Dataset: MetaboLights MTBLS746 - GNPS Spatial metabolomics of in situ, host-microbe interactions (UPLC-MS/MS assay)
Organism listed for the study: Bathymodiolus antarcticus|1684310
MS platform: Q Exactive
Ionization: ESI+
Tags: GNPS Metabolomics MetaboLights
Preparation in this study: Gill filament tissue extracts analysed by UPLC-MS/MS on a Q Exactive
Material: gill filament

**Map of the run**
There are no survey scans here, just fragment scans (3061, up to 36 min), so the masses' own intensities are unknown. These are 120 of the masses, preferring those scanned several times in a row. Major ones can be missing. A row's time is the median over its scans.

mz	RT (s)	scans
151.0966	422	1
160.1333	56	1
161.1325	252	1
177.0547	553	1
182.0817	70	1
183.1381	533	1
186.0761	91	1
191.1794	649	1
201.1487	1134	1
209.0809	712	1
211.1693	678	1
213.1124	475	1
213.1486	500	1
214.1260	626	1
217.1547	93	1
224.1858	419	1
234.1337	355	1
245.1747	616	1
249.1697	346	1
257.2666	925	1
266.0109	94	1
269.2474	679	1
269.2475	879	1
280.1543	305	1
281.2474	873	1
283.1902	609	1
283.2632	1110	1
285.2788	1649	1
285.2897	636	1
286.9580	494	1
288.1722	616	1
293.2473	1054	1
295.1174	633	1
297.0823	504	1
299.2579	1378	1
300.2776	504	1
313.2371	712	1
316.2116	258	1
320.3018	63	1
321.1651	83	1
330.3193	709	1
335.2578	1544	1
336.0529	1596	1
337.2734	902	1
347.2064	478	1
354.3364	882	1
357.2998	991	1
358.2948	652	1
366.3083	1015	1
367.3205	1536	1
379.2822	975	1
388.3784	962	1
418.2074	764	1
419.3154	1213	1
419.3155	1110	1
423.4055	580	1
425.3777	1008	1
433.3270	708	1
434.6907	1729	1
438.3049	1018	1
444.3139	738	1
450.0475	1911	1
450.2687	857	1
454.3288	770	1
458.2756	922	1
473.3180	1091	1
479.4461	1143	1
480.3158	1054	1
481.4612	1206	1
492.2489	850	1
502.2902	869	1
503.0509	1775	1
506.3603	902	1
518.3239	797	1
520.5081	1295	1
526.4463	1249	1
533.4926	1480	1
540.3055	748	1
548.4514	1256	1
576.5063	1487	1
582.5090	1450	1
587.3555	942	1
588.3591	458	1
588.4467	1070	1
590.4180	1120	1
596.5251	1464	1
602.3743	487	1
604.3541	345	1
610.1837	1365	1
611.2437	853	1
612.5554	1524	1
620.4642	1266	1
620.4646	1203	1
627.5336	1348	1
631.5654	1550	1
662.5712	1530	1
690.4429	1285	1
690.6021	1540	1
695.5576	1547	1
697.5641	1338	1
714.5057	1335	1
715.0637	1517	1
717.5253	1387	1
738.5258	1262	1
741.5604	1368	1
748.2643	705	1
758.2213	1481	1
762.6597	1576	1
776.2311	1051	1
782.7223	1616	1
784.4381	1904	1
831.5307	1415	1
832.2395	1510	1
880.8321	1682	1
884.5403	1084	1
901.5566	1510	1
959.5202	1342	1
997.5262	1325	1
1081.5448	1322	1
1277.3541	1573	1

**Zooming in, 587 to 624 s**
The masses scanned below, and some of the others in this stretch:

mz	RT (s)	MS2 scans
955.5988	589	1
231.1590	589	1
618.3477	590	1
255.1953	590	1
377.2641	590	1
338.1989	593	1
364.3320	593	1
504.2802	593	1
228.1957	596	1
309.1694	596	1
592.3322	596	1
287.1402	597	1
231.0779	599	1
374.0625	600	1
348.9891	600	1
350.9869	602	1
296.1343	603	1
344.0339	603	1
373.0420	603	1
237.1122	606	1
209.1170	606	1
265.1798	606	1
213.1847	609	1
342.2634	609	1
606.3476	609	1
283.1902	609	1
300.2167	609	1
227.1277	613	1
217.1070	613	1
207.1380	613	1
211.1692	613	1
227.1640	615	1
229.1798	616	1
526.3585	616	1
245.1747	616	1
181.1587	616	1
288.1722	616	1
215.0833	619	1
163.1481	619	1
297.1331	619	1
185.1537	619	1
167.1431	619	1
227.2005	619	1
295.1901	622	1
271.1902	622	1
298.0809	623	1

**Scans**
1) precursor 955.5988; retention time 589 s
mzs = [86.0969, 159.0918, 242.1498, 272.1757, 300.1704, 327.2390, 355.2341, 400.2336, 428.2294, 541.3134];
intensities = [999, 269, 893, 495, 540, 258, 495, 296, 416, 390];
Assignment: By mass alone: 159.0918 C10H11N2+, 86.0969 C5H12N+. Possible markers: 159.0918 (tryptophan immonium), 86.0969 (leucine or isoleucine immonium). Formula: undetermined. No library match.

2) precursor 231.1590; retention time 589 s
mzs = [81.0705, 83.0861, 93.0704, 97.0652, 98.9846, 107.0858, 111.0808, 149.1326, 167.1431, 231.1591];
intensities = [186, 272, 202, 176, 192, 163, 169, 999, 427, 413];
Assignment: Tentative: Dodecanedioic acid (C12H22O4, [M+H]+), O=C(O)CCCCCCCCCCC(=O)O, or a close isomer. Chain, branch and double-bond positions are not determined. (Lipids and lipid-like molecules > Fatty Acyls).
Peak assignments:
- m/z 81.0705 C6H9+
- m/z 83.0861 C6H11+
- m/z 93.0704 C7H9+
- m/z 97.0652 C6H9O+
- m/z 107.0858 C8H11+
- m/z 111.0808 C7H11O+
- m/z 149.1326 C11H17+
- m/z 167.1431 C11H19O+ (loss of CH2O2 + H2O)
- m/z 231.1591 C12H23O4+ precursor

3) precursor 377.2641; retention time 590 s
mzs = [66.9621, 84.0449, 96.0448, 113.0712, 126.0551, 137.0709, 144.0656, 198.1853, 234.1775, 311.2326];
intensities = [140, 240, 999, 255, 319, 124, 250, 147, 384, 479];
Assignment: Ion C18H37N2O6+, likely [M+H]+ of C18H36N2O6; structure open. (p = 0.81).
Peak assignments:
- m/z 84.0449 C4H6NO+
- m/z 96.0448 C5H6NO+
- m/z 113.0712 C5H9N2O+
- m/z 126.0551 C6H8NO2+
- m/z 137.0709 C7H9N2O+
- m/z 144.0656 C6H10NO3+
- m/z 198.1853 C12H24NO+

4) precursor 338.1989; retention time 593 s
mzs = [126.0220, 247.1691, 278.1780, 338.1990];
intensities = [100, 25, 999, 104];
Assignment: Ion C15H32NO5S+, likely [M+H]+ of C15H31NO5S; structure open.

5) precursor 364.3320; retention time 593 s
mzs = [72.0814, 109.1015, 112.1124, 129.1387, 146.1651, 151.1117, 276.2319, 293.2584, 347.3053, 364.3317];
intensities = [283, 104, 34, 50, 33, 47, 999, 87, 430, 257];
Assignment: Ion C22H42N3O+, likely [M+H]+ of C22H41N3O; structure open.

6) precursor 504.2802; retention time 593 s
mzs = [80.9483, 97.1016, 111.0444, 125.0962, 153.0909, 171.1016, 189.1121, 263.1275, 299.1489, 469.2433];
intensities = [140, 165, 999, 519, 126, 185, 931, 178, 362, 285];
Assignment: By mass alone: 125.0962 C8H13O+, 111.0444 C6H7O2+, 97.1016 C7H13+. Formula: undetermined. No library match.

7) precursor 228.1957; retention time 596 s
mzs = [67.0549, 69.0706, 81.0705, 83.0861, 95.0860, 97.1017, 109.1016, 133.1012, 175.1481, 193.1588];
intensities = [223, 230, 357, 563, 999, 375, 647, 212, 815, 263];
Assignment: Composition C13H26NO2+; not identified further. (p = 1.00). Class: Fatty Acyls.
Peak assignments:
- m/z 67.0549 C5H7+
- m/z 69.0706 C5H9+
- m/z 81.0705 C6H9+
- m/z 83.0861 C6H11+
- m/z 95.0860 C7H11+
- m/z 97.1017 C7H13+
- m/z 109.1016 C8H13+
- m/z 133.1012 C10H13+
- m/z 175.1481 C13H19+ (loss of 2 H2O + NH3)
- m/z 193.1588 C13H21O+ (loss of H2O + NH3)

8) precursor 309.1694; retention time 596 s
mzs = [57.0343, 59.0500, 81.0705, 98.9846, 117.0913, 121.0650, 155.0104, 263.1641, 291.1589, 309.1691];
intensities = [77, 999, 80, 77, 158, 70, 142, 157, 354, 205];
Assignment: Ion formula probably C17H25O5+. (p = 0.69).
Peak assignments:
- m/z 57.0343 C3H5O+
- m/z 59.0500 C3H7O+
- m/z 81.0705 C6H9+
- m/z 117.0913 C6H13O2+
- m/z 121.0650 C8H9O+
- m/z 263.1641 C16H23O3+ (loss of CH2O2)
- m/z 291.1589 C17H23O4+ (loss of H2O)
- m/z 309.1691 C17H25O5+ precursor

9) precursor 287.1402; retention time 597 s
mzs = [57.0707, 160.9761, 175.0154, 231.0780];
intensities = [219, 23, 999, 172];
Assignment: Ion C14H24O4P+, likely [M+H]+ of C14H23O4P; structure open. (p = 0.98).
Peak assignments:
- m/z 57.0707 C4H9+
- m/z 175.0154 C6H8O4P+
- m/z 231.0780 C10H16O4P+ (loss of C4H8)

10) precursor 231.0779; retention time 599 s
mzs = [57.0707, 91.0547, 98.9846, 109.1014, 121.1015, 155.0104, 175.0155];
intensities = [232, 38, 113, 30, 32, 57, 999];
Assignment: Ion C10H16O4P+, likely [M+H]+ of C10H15O4P; structure open. (p = 0.89).
Chance of each structure for C10H15O4P [M+H]+:
- 10% (4-tert-butylphenyl) dihydrogen phosphate, CC(C)(C)c1ccc(OP(=O)(O)O)cc1
- 90% other
Peak assignments:
- m/z 57.0707 C4H9+
- m/z 98.9846 H4O4P+
- m/z 175.0155 C6H8O4P+ (loss of C4H8)

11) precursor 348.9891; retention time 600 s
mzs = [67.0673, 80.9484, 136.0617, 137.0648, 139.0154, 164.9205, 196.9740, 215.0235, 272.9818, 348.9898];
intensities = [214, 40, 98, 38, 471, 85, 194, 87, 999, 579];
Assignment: [M+Na]+ of C9H18Cl3O4P; best candidate, uncertain: Tris(1-chloro-2-propyl)phosphate, CC(CCl)OP(=O)(OC(C)CCl)OC(C)CCl.

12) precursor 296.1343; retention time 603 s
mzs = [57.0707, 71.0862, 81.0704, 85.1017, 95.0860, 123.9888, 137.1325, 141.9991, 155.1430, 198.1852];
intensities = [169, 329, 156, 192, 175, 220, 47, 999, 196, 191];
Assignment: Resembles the [M+H]+ spectrum of Tau-C10:0 (CCCCCCCCCC(=O)NCCS(=O)(=O)O, m/z 280.1577); the precursor differs by +S -O. Likely C12H25NO3S2, observed as [M+H]+.
Peak assignments:
- m/z 57.0707 C4H9+
- m/z 71.0862 C5H11+
- m/z 81.0704 C6H9+
- m/z 85.1017 C6H13+
- m/z 95.0860 C7H11+
- m/z 123.9888 C2H6NOS2+
- m/z 141.9991 C2H8NO2S2+

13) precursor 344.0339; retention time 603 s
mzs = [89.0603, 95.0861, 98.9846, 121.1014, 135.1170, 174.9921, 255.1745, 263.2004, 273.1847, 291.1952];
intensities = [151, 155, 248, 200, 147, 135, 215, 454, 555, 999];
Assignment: Comes out with scan 11, and together they fit one molecule, C9H18Cl3O4P, as [M+Na]+ there and [M+NH4]+ here. So this ion is probably C9H22Cl3NO4P+.

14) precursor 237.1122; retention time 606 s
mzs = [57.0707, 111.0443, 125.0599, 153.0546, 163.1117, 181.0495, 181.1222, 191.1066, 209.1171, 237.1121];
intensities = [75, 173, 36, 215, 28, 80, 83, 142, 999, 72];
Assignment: Composition C13H17O4+; not identified further. (p = 0.99).
Chance of each structure for C13H16O4 [M+H]+:
- 7% CC1(C)CC(=O)C2=C(C1)OC1OC(=O)CC21C
- 6% CC1(C)CC(=O)C2=C(C1)OC1(CCC(=O)O1)C2
- 87% other
Peak assignments:
- m/z 57.0707 C4H9+
- m/z 111.0443 C6H7O2+
- m/z 153.0546 C8H9O3+ (loss of C5H8O)
- m/z 181.0495 C9H9O4+ (loss of C4H8)
- m/z 181.1222 C11H17O2+ (loss of C2O2)
- m/z 191.1066 C12H15O2+ (loss of CH2O2)
- m/z 209.1171 C12H17O3+ (loss of CO)
- m/z 237.1121 C13H17O4+ precursor

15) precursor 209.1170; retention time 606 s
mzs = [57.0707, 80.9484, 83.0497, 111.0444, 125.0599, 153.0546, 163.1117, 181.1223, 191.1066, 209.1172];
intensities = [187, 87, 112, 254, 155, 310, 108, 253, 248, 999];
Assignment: Composition C12H17O3+; not identified further. (p = 1.00).
Peak assignments:
- m/z 57.0707 C4H9+
- m/z 83.0497 C5H7O+
- m/z 111.0444 C6H7O2+ (loss of C6H10O)
- m/z 125.0599 C7H9O2+ (loss of C5H8O)
- m/z 153.0546 C8H9O3+ (loss of C4H8)
- m/z 163.1117 C11H15O+ (loss of CH2O2)
- m/z 181.1223 C11H17O2+ (loss of CO)
- m/z 191.1066 C12H15O2+ (loss of H2O)
- m/z 209.1172 C12H17O3+ precursor

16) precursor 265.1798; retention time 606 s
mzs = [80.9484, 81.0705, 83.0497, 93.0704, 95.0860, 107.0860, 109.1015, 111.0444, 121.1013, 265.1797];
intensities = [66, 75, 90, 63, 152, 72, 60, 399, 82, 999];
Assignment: Composition C16H25O3+; not identified further. (p = 0.99).
Peak assignments:
- m/z 81.0705 C6H9+
- m/z 83.0497 C5H7O+
- m/z 93.0704 C7H9+
- m/z 95.0860 C7H11+
- m/z 107.0860 C8H11+
- m/z 109.1015 C8H13+
- m/z 111.0444 C6H7O2+
- m/z 121.1013 C9H13+
- m/z 265.1797 C16H25O3+ precursor

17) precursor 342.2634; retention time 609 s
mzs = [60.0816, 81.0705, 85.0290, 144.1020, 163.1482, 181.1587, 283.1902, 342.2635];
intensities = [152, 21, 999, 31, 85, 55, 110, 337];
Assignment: Fragments are those of a acylcarnitine. Mass fits CAR 12:1, C19H35NO4, as [M+H]+.
Peak assignments:
- m/z 60.0816 C3H10N+
- m/z 85.0290 C4H5O2+
- m/z 163.1482 C12H19+
- m/z 181.1587 C12H21O+
- m/z 283.1902 C16H27O4+ (loss of C3H9N)
- m/z 342.2635 C19H36NO4+ precursor

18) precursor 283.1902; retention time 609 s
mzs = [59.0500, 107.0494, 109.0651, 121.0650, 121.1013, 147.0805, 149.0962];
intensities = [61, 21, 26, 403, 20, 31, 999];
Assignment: Ion C16H27O4+, likely [M+H]+ of C16H26O4; structure open. (p = 0.96).
Peak assignments:
- m/z 59.0500 C3H7O+
- m/z 121.0650 C8H9O+
- m/z 149.0962 C10H13O+

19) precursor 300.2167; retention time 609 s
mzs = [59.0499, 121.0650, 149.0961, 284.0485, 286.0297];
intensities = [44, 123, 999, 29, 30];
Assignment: Comes out with scan 18, and the two masses fit one molecule, C16H26O4, as [M+H]+ there and [M+NH4]+ here. So this ion is probably C16H30NO4+.
Peak assignments:
- m/z 59.0499 C3H7O+
- m/z 121.0650 C8H9O+
- m/z 149.0961 C10H13O+

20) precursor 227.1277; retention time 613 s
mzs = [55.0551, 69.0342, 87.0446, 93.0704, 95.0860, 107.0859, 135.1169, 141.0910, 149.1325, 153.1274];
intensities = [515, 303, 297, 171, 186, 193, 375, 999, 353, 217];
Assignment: Composition C12H19O4+; not identified further. Possibly formed in the source. (p = 0.99).
Peak assignments:
- m/z 55.0551 C4H7+
- m/z 69.0342 C4H5O+
- m/z 87.0446 C4H7O2+
- m/z 93.0704 C7H9+
- m/z 95.0860 C7H11+
- m/z 107.0859 C8H11+
- m/z 135.1169 C10H15+ (loss of C2H4O4)
- m/z 141.0910 C8H13O2+ (loss of C4H6O2)
- m/z 149.1325 C11H17+ (loss of CH2O4)
- m/z 153.1274 C10H17O+ (loss of C2H2O3)

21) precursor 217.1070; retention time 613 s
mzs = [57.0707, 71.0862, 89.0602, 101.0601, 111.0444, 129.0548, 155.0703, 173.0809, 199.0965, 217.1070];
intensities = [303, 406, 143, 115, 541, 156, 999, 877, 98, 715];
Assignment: Composition C10H17O5+; not identified further. (p = 0.99).
Peak assignments:
- m/z 57.0707 C4H9+
- m/z 71.0862 C5H11+
- m/z 89.0602 C4H9O2+
- m/z 101.0601 C5H9O2+
- m/z 111.0444 C6H7O2+
- m/z 129.0548 C6H9O3+ (loss of C4H8O2)
- m/z 155.0703 C8H11O3+ (loss of C2H6O2)
- m/z 173.0809 C8H13O4+ (loss of C2H4O)
- m/z 199.0965 C10H15O4+ (loss of H2O)
- m/z 217.1070 C10H17O5+ precursor

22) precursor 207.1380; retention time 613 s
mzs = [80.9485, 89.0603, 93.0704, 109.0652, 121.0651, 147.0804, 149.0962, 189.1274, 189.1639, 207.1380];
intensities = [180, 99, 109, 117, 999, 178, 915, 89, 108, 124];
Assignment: Composition C13H19O2+; not identified further. (p = 0.99).
Peak assignments:
- m/z 93.0704 C7H9+
- m/z 109.0652 C7H9O+ (loss of C6H10O)
- m/z 121.0651 C8H9O+ (loss of C5H10O)
- m/z 147.0804 C10H11O+ (loss of C3H8O)
- m/z 149.0962 C10H13O+ (loss of C3H6O)
- m/z 189.1274 C13H17O+ (loss of H2O)
- m/z 207.1380 C13H19O2+ precursor

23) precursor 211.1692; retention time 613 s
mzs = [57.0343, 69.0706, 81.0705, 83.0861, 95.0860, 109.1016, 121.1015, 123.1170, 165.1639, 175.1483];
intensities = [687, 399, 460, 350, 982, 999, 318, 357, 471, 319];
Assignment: Composition C13H23O2+; not identified further. (p = 1.00).
Peak assignments:
- m/z 57.0343 C3H5O+
- m/z 69.0706 C5H9+
- m/z 81.0705 C6H9+
- m/z 83.0861 C6H11+
- m/z 95.0860 C7H11+
- m/z 109.1016 C8H13+
- m/z 121.1015 C9H13+ (loss of C4H10O2)
- m/z 123.1170 C9H15+ (loss of C4H8O2)
- m/z 165.1639 C12H21+ (loss of CH2O2)
- m/z 175.1483 C13H19+ (loss of 2 H2O)

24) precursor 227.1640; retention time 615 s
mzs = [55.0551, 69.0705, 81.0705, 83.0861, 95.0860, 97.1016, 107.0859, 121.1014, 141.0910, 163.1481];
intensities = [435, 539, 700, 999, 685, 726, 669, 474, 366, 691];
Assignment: Composition C13H23O3+; not identified further. (p = 1.00).
Peak assignments:
- m/z 55.0551 C4H7+
- m/z 69.0705 C5H9+
- m/z 81.0705 C6H9+
- m/z 83.0861 C6H11+
- m/z 95.0860 C7H11+
- m/z 97.1016 C7H13+
- m/z 107.0859 C8H11+
- m/z 121.1014 C9H13+
- m/z 141.0910 C8H13O2+ (loss of C5H10O)
- m/z 163.1481 C12H19+ (loss of CH2O2 + H2O)

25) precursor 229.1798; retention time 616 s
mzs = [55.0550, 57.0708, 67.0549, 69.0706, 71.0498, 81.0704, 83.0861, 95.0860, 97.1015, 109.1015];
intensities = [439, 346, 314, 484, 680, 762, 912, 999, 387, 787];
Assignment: Level 3: related to the [M+H-H2O]+ ion of Dodecanedioic acid, O=C(O)CCCCCCCCCCC(=O)O, with +CH4 (+16.0313 Da). Ion formula C13H25O3+. The scaffold is a hypothesis.
Peak assignments:
- m/z 55.0550 C4H7+
- m/z 57.0708 C4H9+
- m/z 67.0549 C5H7+
- m/z 69.0706 C5H9+
- m/z 71.0498 C4H7O+
- m/z 81.0704 C6H9+
- m/z 83.0861 C6H11+
- m/z 95.0860 C7H11+
- m/z 97.1015 C7H13+
- m/z 109.1015 C8H13+

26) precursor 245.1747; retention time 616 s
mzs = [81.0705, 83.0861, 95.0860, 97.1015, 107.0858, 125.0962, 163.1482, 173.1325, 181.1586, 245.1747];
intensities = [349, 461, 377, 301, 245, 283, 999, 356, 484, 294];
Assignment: Neutral formula C13H24O4 ([M+H]+); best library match Brassylic acid, SMILES O=C(O)CCCCCCCCCCCC(=O)O. Chain, branch and double-bond positions are not determined. (Lipids and lipid-like molecules / Fatty Acyls).
Peak assignments:
- m/z 81.0705 C6H9+
- m/z 83.0861 C6H11+
- m/z 95.0860 C7H11+
- m/z 97.1015 C7H13+
- m/z 107.0858 C8H11+
- m/z 125.0962 C8H13O+
- m/z 163.1482 C12H19+
- m/z 173.1325 C13H17+
- m/z 181.1586 C12H21O+ (loss of CH2O2 + H2O)
- m/z 245.1747 C13H25O4+ precursor

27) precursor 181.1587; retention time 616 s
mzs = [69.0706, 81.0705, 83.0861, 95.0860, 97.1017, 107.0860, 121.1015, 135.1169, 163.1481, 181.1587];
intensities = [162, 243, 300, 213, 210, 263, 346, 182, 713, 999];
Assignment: Composition C12H21O+; not identified further. (p = 1.00).
Peak assignments:
- m/z 69.0706 C5H9+
- m/z 81.0705 C6H9+
- m/z 83.0861 C6H11+ (loss of C6H10O)
- m/z 95.0860 C7H11+ (loss of C5H10O)
- m/z 97.1017 C7H13+ (loss of C5H8O)
- m/z 107.0860 C8H11+ (loss of C4H10O)
- m/z 121.1015 C9H13+ (loss of C3H8O)
- m/z 135.1169 C10H15+ (loss of C2H6O)
- m/z 163.1481 C12H19+ (loss of H2O)
- m/z 181.1587 C12H21O+ precursor

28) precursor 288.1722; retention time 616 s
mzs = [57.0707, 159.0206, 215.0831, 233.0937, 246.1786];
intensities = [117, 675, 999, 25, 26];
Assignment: Tentative formulas, best first: C14H27NO3P+ 0.78. Top candidate: [M+H]+ of C14H26NO3P. Assuming C14H27NO3P+: peaks explained: 215.0831 C10H16O3P+, 159.0206 C6H8O3P+, 57.0707 C4H9+. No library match.

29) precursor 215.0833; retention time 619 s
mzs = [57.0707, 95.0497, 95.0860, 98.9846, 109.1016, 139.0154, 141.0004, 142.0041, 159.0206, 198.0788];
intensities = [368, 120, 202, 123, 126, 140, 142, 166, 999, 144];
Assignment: Ion C10H16O3P+, likely [M+H]+ of C10H15O3P; structure open. This scan alone may not settle the call. (p = 0.77).
Chance of each structure for C10H15O3P [M+H]+:
- 12% tert-butyl(phenoxy)phosphinic acid, CC(C)(C)P(=O)(O)Oc1ccccc1
- 3% (2-tert-butylphenyl) dihydrogen phosphite, CC(C)(C)c1ccccc1OP(O)O
- 85% other
Peak assignments:
- m/z 57.0707 C4H9+
- m/z 95.0860 C7H11+
- m/z 109.1016 C8H13+
- m/z 159.0206 C6H8O3P+ (loss of C4H8)

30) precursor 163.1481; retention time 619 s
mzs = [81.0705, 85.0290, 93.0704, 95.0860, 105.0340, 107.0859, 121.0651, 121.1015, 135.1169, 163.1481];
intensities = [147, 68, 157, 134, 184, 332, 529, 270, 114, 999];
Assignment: Composition C12H19+; not identified further. (p = 1.00).
Peak assignments:
- m/z 81.0705 C6H9+ (loss of C6H10)
- m/z 93.0704 C7H9+ (loss of C5H10)
- m/z 95.0860 C7H11+ (loss of C5H8)
- m/z 107.0859 C8H11+ (loss of C4H8)
- m/z 121.1015 C9H13+ (loss of C3H6)
- m/z 135.1169 C10H15+ (loss of C2H4)
- m/z 163.1481 C12H19+ precursor

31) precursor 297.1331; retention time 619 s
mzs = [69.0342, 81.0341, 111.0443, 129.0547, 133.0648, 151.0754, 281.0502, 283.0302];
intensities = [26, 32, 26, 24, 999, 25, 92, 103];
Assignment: Ion C15H21O6+, likely [M+H]+ of C15H20O6; structure open. (p = 0.93). Class: Benzene and substituted derivatives.
Peak assignments:
- m/z 133.0648 C9H9O+

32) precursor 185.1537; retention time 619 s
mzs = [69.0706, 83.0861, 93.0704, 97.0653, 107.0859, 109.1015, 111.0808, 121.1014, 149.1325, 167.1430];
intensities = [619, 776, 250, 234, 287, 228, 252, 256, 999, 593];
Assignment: [M+H]+ of C11H20O2; probably delta-Undecalactone, CCCCCCC1CCCC(=O)O1 or a near isomer. (p = 0.73). Class: Lactones.
Chance of each structure:
- 23% delta-Undecalactone, CCCCCCC1CCCC(=O)O1 as [M+H]+
- 5% 3S-hydroxy-undecanoic acid, CCCCCCCCC(O)CC(=O)O as [M+H-H2O]+
- 5% gamma-Undecalactone, CCCCCCCC1CCC(=O)O1 as [M+H]+
- 4% CCCCCCC1(C)CCC(=O)O1 as [M+H]+
- 63% other
Peak assignments:
- m/z 69.0706 C5H9+
- m/z 83.0861 C6H11+
- m/z 93.0704 C7H9+
- m/z 97.0653 C6H9O+ (loss of C5H12O)
- m/z 107.0859 C8H11+
- m/z 109.1015 C8H13+ (loss of C3H8O2)
- m/z 111.0808 C7H11O+ (loss of C4H10O)
- m/z 121.1014 C9H13+
- m/z 149.1325 C11H17+ (loss of 2 H2O)
- m/z 167.1430 C11H19O+ (loss of H2O)

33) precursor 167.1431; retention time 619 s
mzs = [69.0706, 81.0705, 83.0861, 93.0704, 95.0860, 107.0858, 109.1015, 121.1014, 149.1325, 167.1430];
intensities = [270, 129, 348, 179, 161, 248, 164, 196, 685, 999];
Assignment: Appears at about the same time as scan 32, and the two masses fit one molecule, C11H20O2, as [M+H]+ there and [M+H-H2O]+ here. The ion is then C11H19O+.
Peak assignments:
- m/z 69.0706 C5H9+ (loss of C6H10O)
- m/z 81.0705 C6H9+ (loss of C5H10O)
- m/z 83.0861 C6H11+ (loss of C5H8O)
- m/z 93.0704 C7H9+ (loss of C4H10O)
- m/z 95.0860 C7H11+ (loss of C4H8O)
- m/z 107.0858 C8H11+ (loss of C3H8O)
- m/z 109.1015 C8H13+ (loss of C3H6O)
- m/z 121.1014 C9H13+ (loss of C2H6O)
- m/z 149.1325 C11H17+ (loss of H2O)
- m/z 167.1430 C11H19O+ precursor

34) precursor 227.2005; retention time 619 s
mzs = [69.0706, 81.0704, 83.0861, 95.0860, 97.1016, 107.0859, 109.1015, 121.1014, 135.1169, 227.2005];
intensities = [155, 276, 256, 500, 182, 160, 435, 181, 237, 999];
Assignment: Ion C14H27O2+, likely [M+H]+ of C14H26O2; structure open. (p = 0.88).
Chance of each structure for C14H26O2 [M+H]+:
- 6% oxacyclopentadecan-8-one, O=C1CCCCCCCOCCCCCC1
- 5% 14-hydroxytetradec-9-en-2-one, CC(=O)CCCCCCC=CCCCCO
- 4% tetradeca-5,9-diene-1,14-diol, OCCCCC=CCCC=CCCCCO
- 85% other
Peak assignments:
- m/z 69.0706 C5H9+
- m/z 81.0704 C6H9+
- m/z 83.0861 C6H11+
- m/z 95.0860 C7H11+
- m/z 97.1016 C7H13+
- m/z 107.0859 C8H11+
- m/z 109.1015 C8H13+
- m/z 121.1014 C9H13+
- m/z 227.2005 C14H27O2+ precursor

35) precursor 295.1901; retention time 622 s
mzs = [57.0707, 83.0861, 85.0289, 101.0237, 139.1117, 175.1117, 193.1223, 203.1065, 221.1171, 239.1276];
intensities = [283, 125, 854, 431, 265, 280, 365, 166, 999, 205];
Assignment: Ion C17H27O4+, likely [M+H]+ of C17H26O4; structure open. (p = 0.88).
Peak assignments:
- m/z 57.0707 C4H9+
- m/z 83.0861 C6H11+
- m/z 85.0289 C4H5O2+
- m/z 101.0237 C4H5O3+
- m/z 139.1117 C9H15O+
- m/z 175.1117 C12H15O+
- m/z 193.1223 C12H17O2+
- m/z 221.1171 C13H17O3+ (loss of C4H10O)
- m/z 239.1276 C13H19O4+ (loss of C4H8)

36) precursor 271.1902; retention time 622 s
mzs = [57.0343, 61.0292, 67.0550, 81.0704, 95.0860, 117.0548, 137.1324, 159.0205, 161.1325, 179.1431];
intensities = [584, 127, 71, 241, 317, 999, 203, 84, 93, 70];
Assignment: Ion C15H27O4+, likely [M+H]+ of C15H26O4; structure open. (p = 0.85).
Peak assignments:
- m/z 57.0343 C3H5O+
- m/z 61.0292 C2H5O2+
- m/z 67.0550 C5H7+
- m/z 81.0704 C6H9+
- m/z 95.0860 C7H11+
- m/z 117.0548 C5H9O3+
- m/z 137.1324 C10H17+
- m/z 161.1325 C12H17+
- m/z 179.1431 C12H19O+ (loss of C3H8O3)

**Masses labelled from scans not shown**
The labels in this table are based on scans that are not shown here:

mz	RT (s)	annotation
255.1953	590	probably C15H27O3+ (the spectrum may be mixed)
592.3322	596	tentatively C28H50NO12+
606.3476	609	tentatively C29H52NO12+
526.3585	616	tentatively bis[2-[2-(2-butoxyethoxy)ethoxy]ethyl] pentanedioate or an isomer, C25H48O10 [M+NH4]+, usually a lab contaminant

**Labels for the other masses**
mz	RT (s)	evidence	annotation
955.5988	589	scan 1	unlabelled
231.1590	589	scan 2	tentatively Dodecanedioic acid or an isomer, C12H22O4 [M+H]+
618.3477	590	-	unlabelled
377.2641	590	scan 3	probably C18H36N2O6 [M+H]+
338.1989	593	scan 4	probably C15H31NO5S [M+H]+
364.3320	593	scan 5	probably C22H41N3O [M+H]+
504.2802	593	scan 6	unlabelled
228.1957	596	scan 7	C13H26NO2+
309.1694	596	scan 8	tentatively C17H25O5+
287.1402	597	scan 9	probably C14H23O4P [M+H]+
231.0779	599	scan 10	probably C10H15O4P [M+H]+
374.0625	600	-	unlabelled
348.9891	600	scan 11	tentatively Tris(1-chloro-2-propyl)phosphate, C9H18Cl3O4P [M+Na]+, usually a lab contaminant
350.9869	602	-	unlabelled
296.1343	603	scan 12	probably C12H25NO3S2 [M+H]+
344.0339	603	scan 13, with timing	probably [M+NH4]+ of the molecule that gives 348.9891 (tentatively Tris(1-chloro-2-propyl)phosphate), usually a lab contaminant
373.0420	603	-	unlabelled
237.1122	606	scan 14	C13H17O4+
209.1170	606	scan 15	C12H17O3+
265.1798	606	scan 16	C16H25O3+
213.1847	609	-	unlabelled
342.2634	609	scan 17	CAR 12:1, C19H35NO4 [M+H]+
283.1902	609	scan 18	probably C16H26O4 [M+H]+
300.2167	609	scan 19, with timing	probably [M+NH4]+ of the molecule that gives 283.1902 (C16H26O4)
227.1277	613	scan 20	C12H19O4+
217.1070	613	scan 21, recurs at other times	C10H17O5+ (perhaps background, or a peak's tail)
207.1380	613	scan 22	C13H19O2+
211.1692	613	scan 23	C13H23O2+
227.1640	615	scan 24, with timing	probably [M+H-H2O]+ of the molecule that gives 245.1747 (putatively Brassylic acid or an isomer), usually a lab contaminant
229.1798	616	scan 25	C13H25O3+
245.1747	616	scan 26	putatively Brassylic acid or an isomer, C13H24O4 [M+H]+, usually a lab contaminant
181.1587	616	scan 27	C12H21O+
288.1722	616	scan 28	unlabelled
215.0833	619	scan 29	probably C10H15O3P [M+H]+
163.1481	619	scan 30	C12H19+
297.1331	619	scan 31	probably C15H20O6 [M+H]+
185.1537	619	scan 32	likely delta-Undecalactone or an isomer, C11H20O2 [M+H]+
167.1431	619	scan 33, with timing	probably [M+H-H2O]+ of the molecule that gives 185.1537 (likely delta-Undecalactone or an isomer)
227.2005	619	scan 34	probably C14H26O2 [M+H]+
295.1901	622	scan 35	probably C17H26O4 [M+H]+
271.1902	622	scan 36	probably C15H26O4 [M+H]+
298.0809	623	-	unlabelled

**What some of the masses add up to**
- At 600 s, 2 masses probably come from one molecule, tentatively Tris(1-chloro-2-propyl)phosphate (C9H18Cl3O4P), usually a lab contaminant: 348.9891 [M+Na]+ and 344.0339 [M+NH4]+.
- At 609 s, 2 masses probably come from one molecule, C16H26O4: 283.1902 [M+H]+ and 300.2167 [M+NH4]+.
- At 616 s, 2 masses probably come from one molecule, putatively Brassylic acid or an isomer (C13H24O4), usually a lab contaminant: 245.1747 [M+H]+ and 227.1640 [M+H-H2O]+.
- At 619 s, 2 masses probably come from one molecule, likely delta-Undecalactone or an isomer (C11H20O2): 185.1537 [M+H]+ and 167.1431 [M+H-H2O]+.